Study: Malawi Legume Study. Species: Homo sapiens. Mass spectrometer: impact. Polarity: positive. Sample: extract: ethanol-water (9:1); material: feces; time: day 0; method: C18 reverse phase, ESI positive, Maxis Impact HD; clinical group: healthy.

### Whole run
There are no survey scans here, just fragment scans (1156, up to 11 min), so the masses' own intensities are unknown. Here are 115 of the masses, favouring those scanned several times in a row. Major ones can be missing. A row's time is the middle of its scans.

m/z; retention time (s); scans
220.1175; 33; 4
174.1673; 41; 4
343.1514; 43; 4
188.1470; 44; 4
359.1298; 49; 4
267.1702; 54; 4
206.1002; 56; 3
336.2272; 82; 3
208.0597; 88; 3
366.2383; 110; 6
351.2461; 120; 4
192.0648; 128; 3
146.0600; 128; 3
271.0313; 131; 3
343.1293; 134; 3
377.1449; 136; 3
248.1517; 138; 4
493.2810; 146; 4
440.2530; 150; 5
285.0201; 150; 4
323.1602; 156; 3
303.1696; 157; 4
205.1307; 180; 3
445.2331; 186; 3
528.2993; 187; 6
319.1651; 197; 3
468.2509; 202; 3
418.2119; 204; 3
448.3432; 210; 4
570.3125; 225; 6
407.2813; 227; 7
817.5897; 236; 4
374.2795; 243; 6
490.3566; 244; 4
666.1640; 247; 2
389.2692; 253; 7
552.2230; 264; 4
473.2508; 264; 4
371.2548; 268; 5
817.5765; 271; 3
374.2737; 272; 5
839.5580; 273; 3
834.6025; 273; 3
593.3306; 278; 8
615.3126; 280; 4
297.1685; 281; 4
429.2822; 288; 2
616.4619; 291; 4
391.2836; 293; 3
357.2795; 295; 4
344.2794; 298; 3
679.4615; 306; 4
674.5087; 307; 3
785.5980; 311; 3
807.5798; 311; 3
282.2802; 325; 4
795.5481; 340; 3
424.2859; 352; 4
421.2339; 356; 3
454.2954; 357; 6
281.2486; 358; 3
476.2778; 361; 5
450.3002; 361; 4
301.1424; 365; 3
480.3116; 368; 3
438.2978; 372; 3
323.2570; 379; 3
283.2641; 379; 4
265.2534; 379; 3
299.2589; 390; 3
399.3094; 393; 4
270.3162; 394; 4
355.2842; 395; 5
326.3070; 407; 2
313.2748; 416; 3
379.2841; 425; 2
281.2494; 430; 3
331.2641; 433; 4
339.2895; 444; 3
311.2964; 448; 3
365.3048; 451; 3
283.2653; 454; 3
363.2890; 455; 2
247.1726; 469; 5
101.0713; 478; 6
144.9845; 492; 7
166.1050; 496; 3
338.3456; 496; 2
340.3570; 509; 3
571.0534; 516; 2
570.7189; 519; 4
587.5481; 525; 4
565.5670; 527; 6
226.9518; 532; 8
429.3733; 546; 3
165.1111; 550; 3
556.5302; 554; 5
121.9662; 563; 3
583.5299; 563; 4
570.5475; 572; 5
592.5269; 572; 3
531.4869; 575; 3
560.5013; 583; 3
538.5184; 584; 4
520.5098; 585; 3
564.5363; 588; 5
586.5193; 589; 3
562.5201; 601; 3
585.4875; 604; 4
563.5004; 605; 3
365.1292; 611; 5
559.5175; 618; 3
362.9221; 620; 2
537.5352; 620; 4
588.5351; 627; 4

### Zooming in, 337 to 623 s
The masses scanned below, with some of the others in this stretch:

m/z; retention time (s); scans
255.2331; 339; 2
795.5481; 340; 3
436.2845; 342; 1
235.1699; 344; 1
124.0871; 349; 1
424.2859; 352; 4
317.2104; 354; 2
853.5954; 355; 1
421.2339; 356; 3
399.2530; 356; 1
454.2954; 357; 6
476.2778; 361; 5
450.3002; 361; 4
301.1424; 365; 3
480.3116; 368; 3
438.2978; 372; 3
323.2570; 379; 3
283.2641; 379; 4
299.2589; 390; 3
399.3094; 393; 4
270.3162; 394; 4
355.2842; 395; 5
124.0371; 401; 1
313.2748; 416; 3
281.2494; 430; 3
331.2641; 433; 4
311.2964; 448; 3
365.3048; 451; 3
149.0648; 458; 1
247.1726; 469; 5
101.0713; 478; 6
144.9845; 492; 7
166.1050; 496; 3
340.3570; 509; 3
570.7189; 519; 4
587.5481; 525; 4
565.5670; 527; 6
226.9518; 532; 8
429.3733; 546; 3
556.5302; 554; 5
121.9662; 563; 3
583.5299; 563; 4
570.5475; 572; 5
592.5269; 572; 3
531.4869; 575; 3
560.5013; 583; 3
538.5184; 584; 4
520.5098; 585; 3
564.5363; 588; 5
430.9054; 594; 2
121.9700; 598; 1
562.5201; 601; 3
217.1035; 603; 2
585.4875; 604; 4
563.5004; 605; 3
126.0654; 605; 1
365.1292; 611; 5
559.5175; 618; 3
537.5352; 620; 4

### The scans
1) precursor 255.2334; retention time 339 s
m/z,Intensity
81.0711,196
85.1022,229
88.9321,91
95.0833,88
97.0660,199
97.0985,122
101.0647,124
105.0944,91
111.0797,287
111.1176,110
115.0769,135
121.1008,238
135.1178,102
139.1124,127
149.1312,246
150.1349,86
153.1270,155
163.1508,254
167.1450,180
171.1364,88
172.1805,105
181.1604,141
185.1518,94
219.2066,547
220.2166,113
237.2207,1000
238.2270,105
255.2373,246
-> Ion formula C16H31O2+; adduct and structure open.
Peak assignments: m/z 237.2207 C16H29O+ (H2O lost); m/z 185.1518 C11H21O2+ (C5H10 lost); m/z 181.1604 C12H21O+ (C4H10O lost); m/z 171.1364 C10H19O2+ (C6H12 lost); m/z 167.1450 C11H19O+ (C5H12O lost); m/z 153.1270 C10H17O+; m/z 139.1124 C9H15O+; m/z 135.1178 C10H15+; m/z 121.1008 C9H13+; m/z 115.0769 C6H11O2+; m/z 111.1176 C8H15+; m/z 111.0797 C7H11O+; m/z 97.0660 C6H9O+; m/z 85.1022 C6H13+; m/z 81.0711 C6H9+

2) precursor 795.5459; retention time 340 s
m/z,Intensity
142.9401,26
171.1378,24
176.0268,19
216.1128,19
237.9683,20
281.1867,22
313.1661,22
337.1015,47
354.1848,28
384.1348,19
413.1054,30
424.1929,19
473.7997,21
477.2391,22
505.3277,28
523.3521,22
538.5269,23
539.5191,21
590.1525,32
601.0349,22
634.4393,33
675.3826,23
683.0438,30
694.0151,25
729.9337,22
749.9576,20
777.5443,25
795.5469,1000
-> Tentative composition C39H80NaO14+. Another ion of the same compound would help confirm this.

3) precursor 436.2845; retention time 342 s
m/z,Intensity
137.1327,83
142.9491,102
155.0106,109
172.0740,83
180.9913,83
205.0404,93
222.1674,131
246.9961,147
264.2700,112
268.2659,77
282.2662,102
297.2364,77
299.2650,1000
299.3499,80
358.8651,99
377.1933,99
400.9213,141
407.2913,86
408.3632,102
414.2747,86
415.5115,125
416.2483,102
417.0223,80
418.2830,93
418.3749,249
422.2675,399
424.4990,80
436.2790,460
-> Tentative composition C21H43NO6P+. This scan alone may not settle the call.

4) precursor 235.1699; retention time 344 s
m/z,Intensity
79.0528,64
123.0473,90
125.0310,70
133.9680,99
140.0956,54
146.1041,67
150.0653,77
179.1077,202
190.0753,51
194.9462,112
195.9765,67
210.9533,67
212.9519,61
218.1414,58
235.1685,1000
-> Tentative composition C15H23O2+. This scan alone may not settle the call.

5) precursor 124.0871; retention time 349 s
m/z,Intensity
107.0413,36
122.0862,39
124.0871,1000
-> Tentative composition C6H10N3+. This scan alone may not settle the call.

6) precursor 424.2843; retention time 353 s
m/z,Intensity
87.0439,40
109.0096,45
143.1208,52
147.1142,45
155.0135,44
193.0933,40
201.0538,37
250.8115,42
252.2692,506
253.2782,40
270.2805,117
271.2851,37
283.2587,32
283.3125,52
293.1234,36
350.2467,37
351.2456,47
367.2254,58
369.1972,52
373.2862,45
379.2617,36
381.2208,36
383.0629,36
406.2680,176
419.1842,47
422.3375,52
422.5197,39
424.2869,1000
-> A weak lead: LPE O-15:1, C20H42NO6P, [M+H]+. This scan alone may not settle the call.
Peak assignments: m/z 424.2869 C20H43NO6P+ precursor; m/z 406.2680 C20H41NO5P+ (H2O lost); m/z 379.2617 C19H40O5P+ (CH3NO lost); m/z 367.2254 C17H36O6P+ (C3H7N lost); m/z 350.2467 C17H37NO4P+ (C3H6O2 lost); m/z 270.2805 C17H36NO+; m/z 252.2692 C17H34N+; m/z 87.0439 C4H7O2+

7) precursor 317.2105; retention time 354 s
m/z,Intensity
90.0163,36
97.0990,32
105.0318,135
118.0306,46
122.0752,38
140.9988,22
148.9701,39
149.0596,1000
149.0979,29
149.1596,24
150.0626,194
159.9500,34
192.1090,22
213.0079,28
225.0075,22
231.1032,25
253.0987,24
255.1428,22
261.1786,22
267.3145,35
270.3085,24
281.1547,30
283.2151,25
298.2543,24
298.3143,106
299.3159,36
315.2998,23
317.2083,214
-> Tentative composition C20H29O3+. This scan alone may not settle the call.
Peak assignments: m/z 317.2083 C20H29O3+ precursor; m/z 149.0596 C9H9O2+; m/z 105.0318 C7H5O+
Candidates for C20H28O3 [M+H]+, with the chance of each: COC(=O)C1=C(CCC=C(C)CCC=C(C)C)OC2C=CCC12 0.06; CC(C)c1cc(C=O)c(C2(C)CCCC(C)(C)C2C=O)cc1O 0.06; something else 0.88

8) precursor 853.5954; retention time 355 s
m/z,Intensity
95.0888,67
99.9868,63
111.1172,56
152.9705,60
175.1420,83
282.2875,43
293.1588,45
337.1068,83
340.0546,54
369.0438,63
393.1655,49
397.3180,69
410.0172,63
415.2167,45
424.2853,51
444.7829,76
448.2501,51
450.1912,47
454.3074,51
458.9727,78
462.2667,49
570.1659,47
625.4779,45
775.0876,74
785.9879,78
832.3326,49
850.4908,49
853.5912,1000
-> Tentative composition C42H86NaO15+. Another ion of the same compound would help confirm this.

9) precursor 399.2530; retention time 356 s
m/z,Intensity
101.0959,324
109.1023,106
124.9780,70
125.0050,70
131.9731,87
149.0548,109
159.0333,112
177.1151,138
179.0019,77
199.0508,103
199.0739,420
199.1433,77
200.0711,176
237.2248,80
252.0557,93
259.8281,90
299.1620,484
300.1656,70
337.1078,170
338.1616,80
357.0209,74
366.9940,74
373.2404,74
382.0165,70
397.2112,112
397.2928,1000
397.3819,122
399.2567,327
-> Tentative composition C18H40O7P+.

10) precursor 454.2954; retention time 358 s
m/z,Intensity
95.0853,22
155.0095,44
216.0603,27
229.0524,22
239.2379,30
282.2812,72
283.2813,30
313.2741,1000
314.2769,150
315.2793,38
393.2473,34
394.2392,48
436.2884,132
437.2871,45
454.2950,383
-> Ion formula C21H45NO7P+; adduct and structure open. Class: Glycerophospholipids.
Peak assignments: m/z 454.2950 C21H45NO7P+ precursor; m/z 394.2392 C18H37NO6P+ (C3H8O lost); m/z 313.2741 C19H37O3+; m/z 282.2812 C18H36NO+; m/z 155.0095 C3H8O5P+

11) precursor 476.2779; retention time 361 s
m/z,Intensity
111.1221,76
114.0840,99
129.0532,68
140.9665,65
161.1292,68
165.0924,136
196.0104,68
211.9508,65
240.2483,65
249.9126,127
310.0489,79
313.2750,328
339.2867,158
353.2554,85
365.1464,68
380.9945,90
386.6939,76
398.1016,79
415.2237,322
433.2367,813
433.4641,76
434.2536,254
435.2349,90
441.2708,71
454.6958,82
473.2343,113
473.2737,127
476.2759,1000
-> Likely the lipid LPE 16:0 (C21H44NO7P, [M+Na]+).
Peak assignments: m/z 476.2759 C21H44NNaO7P+ precursor; m/z 433.2367 C19H39NaO7P+ (C2H5N lost); m/z 415.2237 C19H37NaO6P+ (C2H7NO lost); m/z 339.2867 C19H40NaO3+; m/z 313.2750 C19H37O3+; m/z 165.0924 C10H13O2+

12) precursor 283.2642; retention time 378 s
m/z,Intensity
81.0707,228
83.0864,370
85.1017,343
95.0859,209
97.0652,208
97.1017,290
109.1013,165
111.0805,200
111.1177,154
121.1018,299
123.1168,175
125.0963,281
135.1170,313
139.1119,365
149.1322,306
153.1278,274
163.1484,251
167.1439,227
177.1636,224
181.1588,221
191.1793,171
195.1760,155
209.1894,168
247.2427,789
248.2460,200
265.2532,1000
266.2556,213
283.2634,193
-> Ion formula C18H35O2+; adduct and structure open.
Peak assignments: m/z 283.2634 C18H35O2+ precursor; m/z 265.2532 C18H33O+ (H2O lost); m/z 247.2427 C18H31+ (2 H2O lost); m/z 209.1894 C14H25O+ (C4H10O lost); m/z 195.1760 C13H23O+ (C5H12O lost); m/z 181.1588 C12H21O+; m/z 167.1439 C11H19O+; m/z 153.1278 C10H17O+; m/z 149.1322 C11H17+; m/z 139.1119 C9H15O+; m/z 135.1170 C10H15+; m/z 125.0963 C8H13O+; m/z 123.1168 C9H15+; m/z 121.1018 C9H13+; m/z 111.1177 C8H15+; m/z 111.0805 C7H11O+; m/z 109.1013 C8H13+; m/z 97.1017 C7H13+; m/z 97.0652 C6H9O+; m/z 95.0859 C7H11+; m/z 85.1017 C6H13+; m/z 83.0864 C6H11+; m/z 81.0707 C6H9+

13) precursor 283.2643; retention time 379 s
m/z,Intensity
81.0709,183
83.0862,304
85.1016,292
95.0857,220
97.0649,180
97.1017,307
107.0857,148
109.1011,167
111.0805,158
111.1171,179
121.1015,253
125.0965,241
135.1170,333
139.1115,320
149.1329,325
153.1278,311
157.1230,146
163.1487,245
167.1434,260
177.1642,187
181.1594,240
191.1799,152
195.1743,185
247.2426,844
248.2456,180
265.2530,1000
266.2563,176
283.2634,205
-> Ion formula C18H35O2+; adduct and structure open.
Peak assignments: m/z 283.2634 C18H35O2+ precursor; m/z 265.2530 C18H33O+ (H2O lost); m/z 247.2426 C18H31+ (2 H2O lost); m/z 195.1743 C13H23O+ (C5H12O lost); m/z 181.1594 C12H21O+; m/z 167.1434 C11H19O+; m/z 157.1230 C9H17O2+; m/z 153.1278 C10H17O+; m/z 149.1329 C11H17+; m/z 139.1115 C9H15O+; m/z 135.1170 C10H15+; m/z 125.0965 C8H13O+; m/z 121.1015 C9H13+; m/z 111.1171 C8H15+; m/z 111.0805 C7H11O+; m/z 109.1011 C8H13+; m/z 107.0857 C8H11+; m/z 97.1017 C7H13+; m/z 97.0649 C6H9O+; m/z 95.0857 C7H11+; m/z 85.1016 C6H13+; m/z 83.0862 C6H11+; m/z 81.0709 C6H9+

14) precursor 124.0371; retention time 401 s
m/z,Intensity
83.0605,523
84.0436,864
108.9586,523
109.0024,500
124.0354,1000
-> Tentative composition C4H7NNaO2+.

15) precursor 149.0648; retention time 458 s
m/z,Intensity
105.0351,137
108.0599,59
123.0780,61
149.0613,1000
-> Tentative composition C6H13O2S+. This scan alone may not settle the call.
Peak assignments: m/z 149.0613 C6H13O2S+ precursor; m/z 105.0351 C4H9OS+ (C2H4O lost)

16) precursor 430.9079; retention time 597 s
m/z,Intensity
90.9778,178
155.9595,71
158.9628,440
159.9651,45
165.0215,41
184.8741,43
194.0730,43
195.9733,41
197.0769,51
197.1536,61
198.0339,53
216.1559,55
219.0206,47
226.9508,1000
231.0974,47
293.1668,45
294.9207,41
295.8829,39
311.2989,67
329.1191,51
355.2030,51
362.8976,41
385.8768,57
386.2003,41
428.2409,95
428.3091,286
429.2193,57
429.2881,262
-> Reads as inorganic or metal-containing ion. This scan alone may not settle the call.

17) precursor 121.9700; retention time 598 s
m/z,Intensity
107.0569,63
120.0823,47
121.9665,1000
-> Reads as inorganic or metal-containing ion. This scan alone may not settle the call.

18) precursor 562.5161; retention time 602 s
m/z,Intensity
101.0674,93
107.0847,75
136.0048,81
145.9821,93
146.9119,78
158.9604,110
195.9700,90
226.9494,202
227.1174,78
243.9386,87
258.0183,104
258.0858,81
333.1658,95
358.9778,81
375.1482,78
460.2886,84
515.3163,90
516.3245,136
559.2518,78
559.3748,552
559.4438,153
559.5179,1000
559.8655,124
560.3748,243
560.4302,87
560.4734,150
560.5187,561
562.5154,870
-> Tentative composition C36H68NO3+. This scan alone may not settle the call.

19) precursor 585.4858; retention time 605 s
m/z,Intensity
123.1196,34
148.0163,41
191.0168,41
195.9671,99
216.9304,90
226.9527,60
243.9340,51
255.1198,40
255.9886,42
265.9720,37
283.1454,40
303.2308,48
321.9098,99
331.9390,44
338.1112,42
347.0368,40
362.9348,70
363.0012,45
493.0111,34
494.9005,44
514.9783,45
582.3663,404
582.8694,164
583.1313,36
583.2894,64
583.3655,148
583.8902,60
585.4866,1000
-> Tentative composition C36H66NaO4+. This scan alone may not settle the call.

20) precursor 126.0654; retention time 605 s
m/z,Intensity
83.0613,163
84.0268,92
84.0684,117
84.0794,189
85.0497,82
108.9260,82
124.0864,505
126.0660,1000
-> Tentative composition C5H8N3O+. This scan alone may not settle the call.

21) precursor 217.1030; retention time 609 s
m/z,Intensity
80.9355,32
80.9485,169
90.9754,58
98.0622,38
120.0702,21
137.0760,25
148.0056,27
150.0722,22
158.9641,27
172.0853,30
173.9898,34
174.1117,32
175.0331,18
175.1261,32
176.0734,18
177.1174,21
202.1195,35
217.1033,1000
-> Reads as inorganic or metal-containing ion. This scan alone may not settle the call.

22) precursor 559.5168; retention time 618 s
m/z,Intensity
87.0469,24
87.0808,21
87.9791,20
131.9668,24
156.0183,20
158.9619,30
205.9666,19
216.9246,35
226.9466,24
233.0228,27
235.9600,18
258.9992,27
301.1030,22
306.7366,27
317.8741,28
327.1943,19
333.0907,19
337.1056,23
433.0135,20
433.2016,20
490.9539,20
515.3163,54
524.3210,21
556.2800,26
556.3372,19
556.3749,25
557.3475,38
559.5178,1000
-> Tentative composition C34H68N2NaO2+. Another ion of the same compound would help confirm this.

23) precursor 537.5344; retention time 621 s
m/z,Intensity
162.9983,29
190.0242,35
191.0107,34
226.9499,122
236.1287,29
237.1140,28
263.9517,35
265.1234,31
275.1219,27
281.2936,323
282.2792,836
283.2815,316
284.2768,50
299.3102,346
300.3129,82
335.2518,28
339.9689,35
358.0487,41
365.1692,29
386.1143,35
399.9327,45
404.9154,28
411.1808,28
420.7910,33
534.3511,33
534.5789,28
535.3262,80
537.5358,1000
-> Likely formula C34H68N2O2 ([M+H]+, ion C34H69N2O2+). This scan alone may not settle the call.
Peak assignments: m/z 537.5358 C34H69N2O2+ precursor; m/z 282.2792 C18H36NO+; m/z 281.2936 C18H37N2+
Candidates for C34H68N2O2 [M+H]+, with the chance of each: N-[2-(hexadecanoylamino)ethyl]hexadecanamide, CCCCCCCCCCCCCCCC(=O)NCCNC(=O)CCCCCCCCCCCCCCC 0.22; 2-hexyl-N-[2-(2-hexyldecanoylamino)ethyl]decanamide, CCCCCCCCC(CCCCCC)C(=O)NCCNC(=O)C(CCCCCC)CCCCCCCC 0.04; something else 0.74

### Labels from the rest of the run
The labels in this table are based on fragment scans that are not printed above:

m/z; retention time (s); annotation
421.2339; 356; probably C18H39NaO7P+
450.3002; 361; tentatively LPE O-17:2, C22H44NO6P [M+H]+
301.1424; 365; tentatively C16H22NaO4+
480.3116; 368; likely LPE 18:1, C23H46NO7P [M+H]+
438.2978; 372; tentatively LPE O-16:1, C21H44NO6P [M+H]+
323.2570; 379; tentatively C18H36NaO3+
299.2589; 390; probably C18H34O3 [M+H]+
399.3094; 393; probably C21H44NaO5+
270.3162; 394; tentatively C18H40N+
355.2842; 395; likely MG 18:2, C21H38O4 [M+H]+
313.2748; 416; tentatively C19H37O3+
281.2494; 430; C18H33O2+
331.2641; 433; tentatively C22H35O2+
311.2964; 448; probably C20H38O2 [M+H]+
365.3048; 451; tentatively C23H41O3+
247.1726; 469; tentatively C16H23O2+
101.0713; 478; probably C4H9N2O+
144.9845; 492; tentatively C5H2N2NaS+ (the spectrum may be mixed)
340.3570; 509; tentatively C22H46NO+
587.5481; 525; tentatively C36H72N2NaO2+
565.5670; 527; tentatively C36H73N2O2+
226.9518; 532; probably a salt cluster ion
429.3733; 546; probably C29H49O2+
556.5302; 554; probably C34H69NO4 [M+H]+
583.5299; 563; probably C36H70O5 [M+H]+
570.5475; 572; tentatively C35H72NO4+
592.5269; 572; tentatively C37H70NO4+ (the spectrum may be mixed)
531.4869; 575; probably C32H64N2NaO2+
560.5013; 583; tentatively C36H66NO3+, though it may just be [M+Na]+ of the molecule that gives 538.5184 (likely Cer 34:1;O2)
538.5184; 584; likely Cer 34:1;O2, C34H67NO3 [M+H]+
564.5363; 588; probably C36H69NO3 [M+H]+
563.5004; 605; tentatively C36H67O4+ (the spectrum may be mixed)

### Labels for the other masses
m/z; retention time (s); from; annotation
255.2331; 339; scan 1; C16H31O2+
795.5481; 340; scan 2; tentatively C39H80NaO14+
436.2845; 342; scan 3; tentatively C21H43NO6P+
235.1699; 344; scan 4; tentatively C15H23O2+
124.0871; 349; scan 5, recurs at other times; tentatively C6H10N3+ (perhaps background, or a peak's tail)
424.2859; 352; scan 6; tentatively LPE O-15:1, C20H42NO6P [M+H]+
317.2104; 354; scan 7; tentatively C20H29O3+
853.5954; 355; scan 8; tentatively C42H86NaO15+
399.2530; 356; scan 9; tentatively C18H40O7P+
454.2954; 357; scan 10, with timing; probably [M+H]+ of the molecule that gives 476.2778 (likely LPE 16:0)
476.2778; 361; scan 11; likely LPE 16:0, C21H44NO7P [M+Na]+
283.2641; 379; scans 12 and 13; C18H35O2+
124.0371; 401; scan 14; tentatively C4H7NNaO2+
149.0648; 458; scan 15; tentatively C6H13O2S+
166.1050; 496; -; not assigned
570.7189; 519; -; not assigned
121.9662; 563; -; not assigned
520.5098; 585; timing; probably [M+H-H2O]+ of the molecule that gives 538.5184 (likely Cer 34:1;O2)
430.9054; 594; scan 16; probably an inorganic or metal-containing ion
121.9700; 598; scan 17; probably an inorganic or metal-containing ion
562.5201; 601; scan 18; tentatively C36H68NO3+
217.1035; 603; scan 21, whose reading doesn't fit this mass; not assigned
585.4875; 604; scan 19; tentatively C36H66NaO4+
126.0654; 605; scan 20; tentatively C5H8N3O+
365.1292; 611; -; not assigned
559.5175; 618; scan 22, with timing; probably [M+Na]+ of the molecule that gives 537.5352 (C34H68N2O2)
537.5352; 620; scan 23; probably C34H68N2O2 [M+H]+

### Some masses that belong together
- At 361 s, 2 masses probably come from one molecule, likely LPE 16:0 (C21H44NO7P): 476.2778 [M+Na]+ and 454.2954 [M+H]+.
- At 584 s, 2 masses probably come from one molecule, likely Cer 34:1;O2 (C34H67NO3): 538.5184 [M+H]+ and 520.5098 [M+H-H2O]+.
- At 620 s, 2 masses probably come from one molecule, C34H68N2O2: 537.5352 [M+H]+ and 559.5175 [M+Na]+.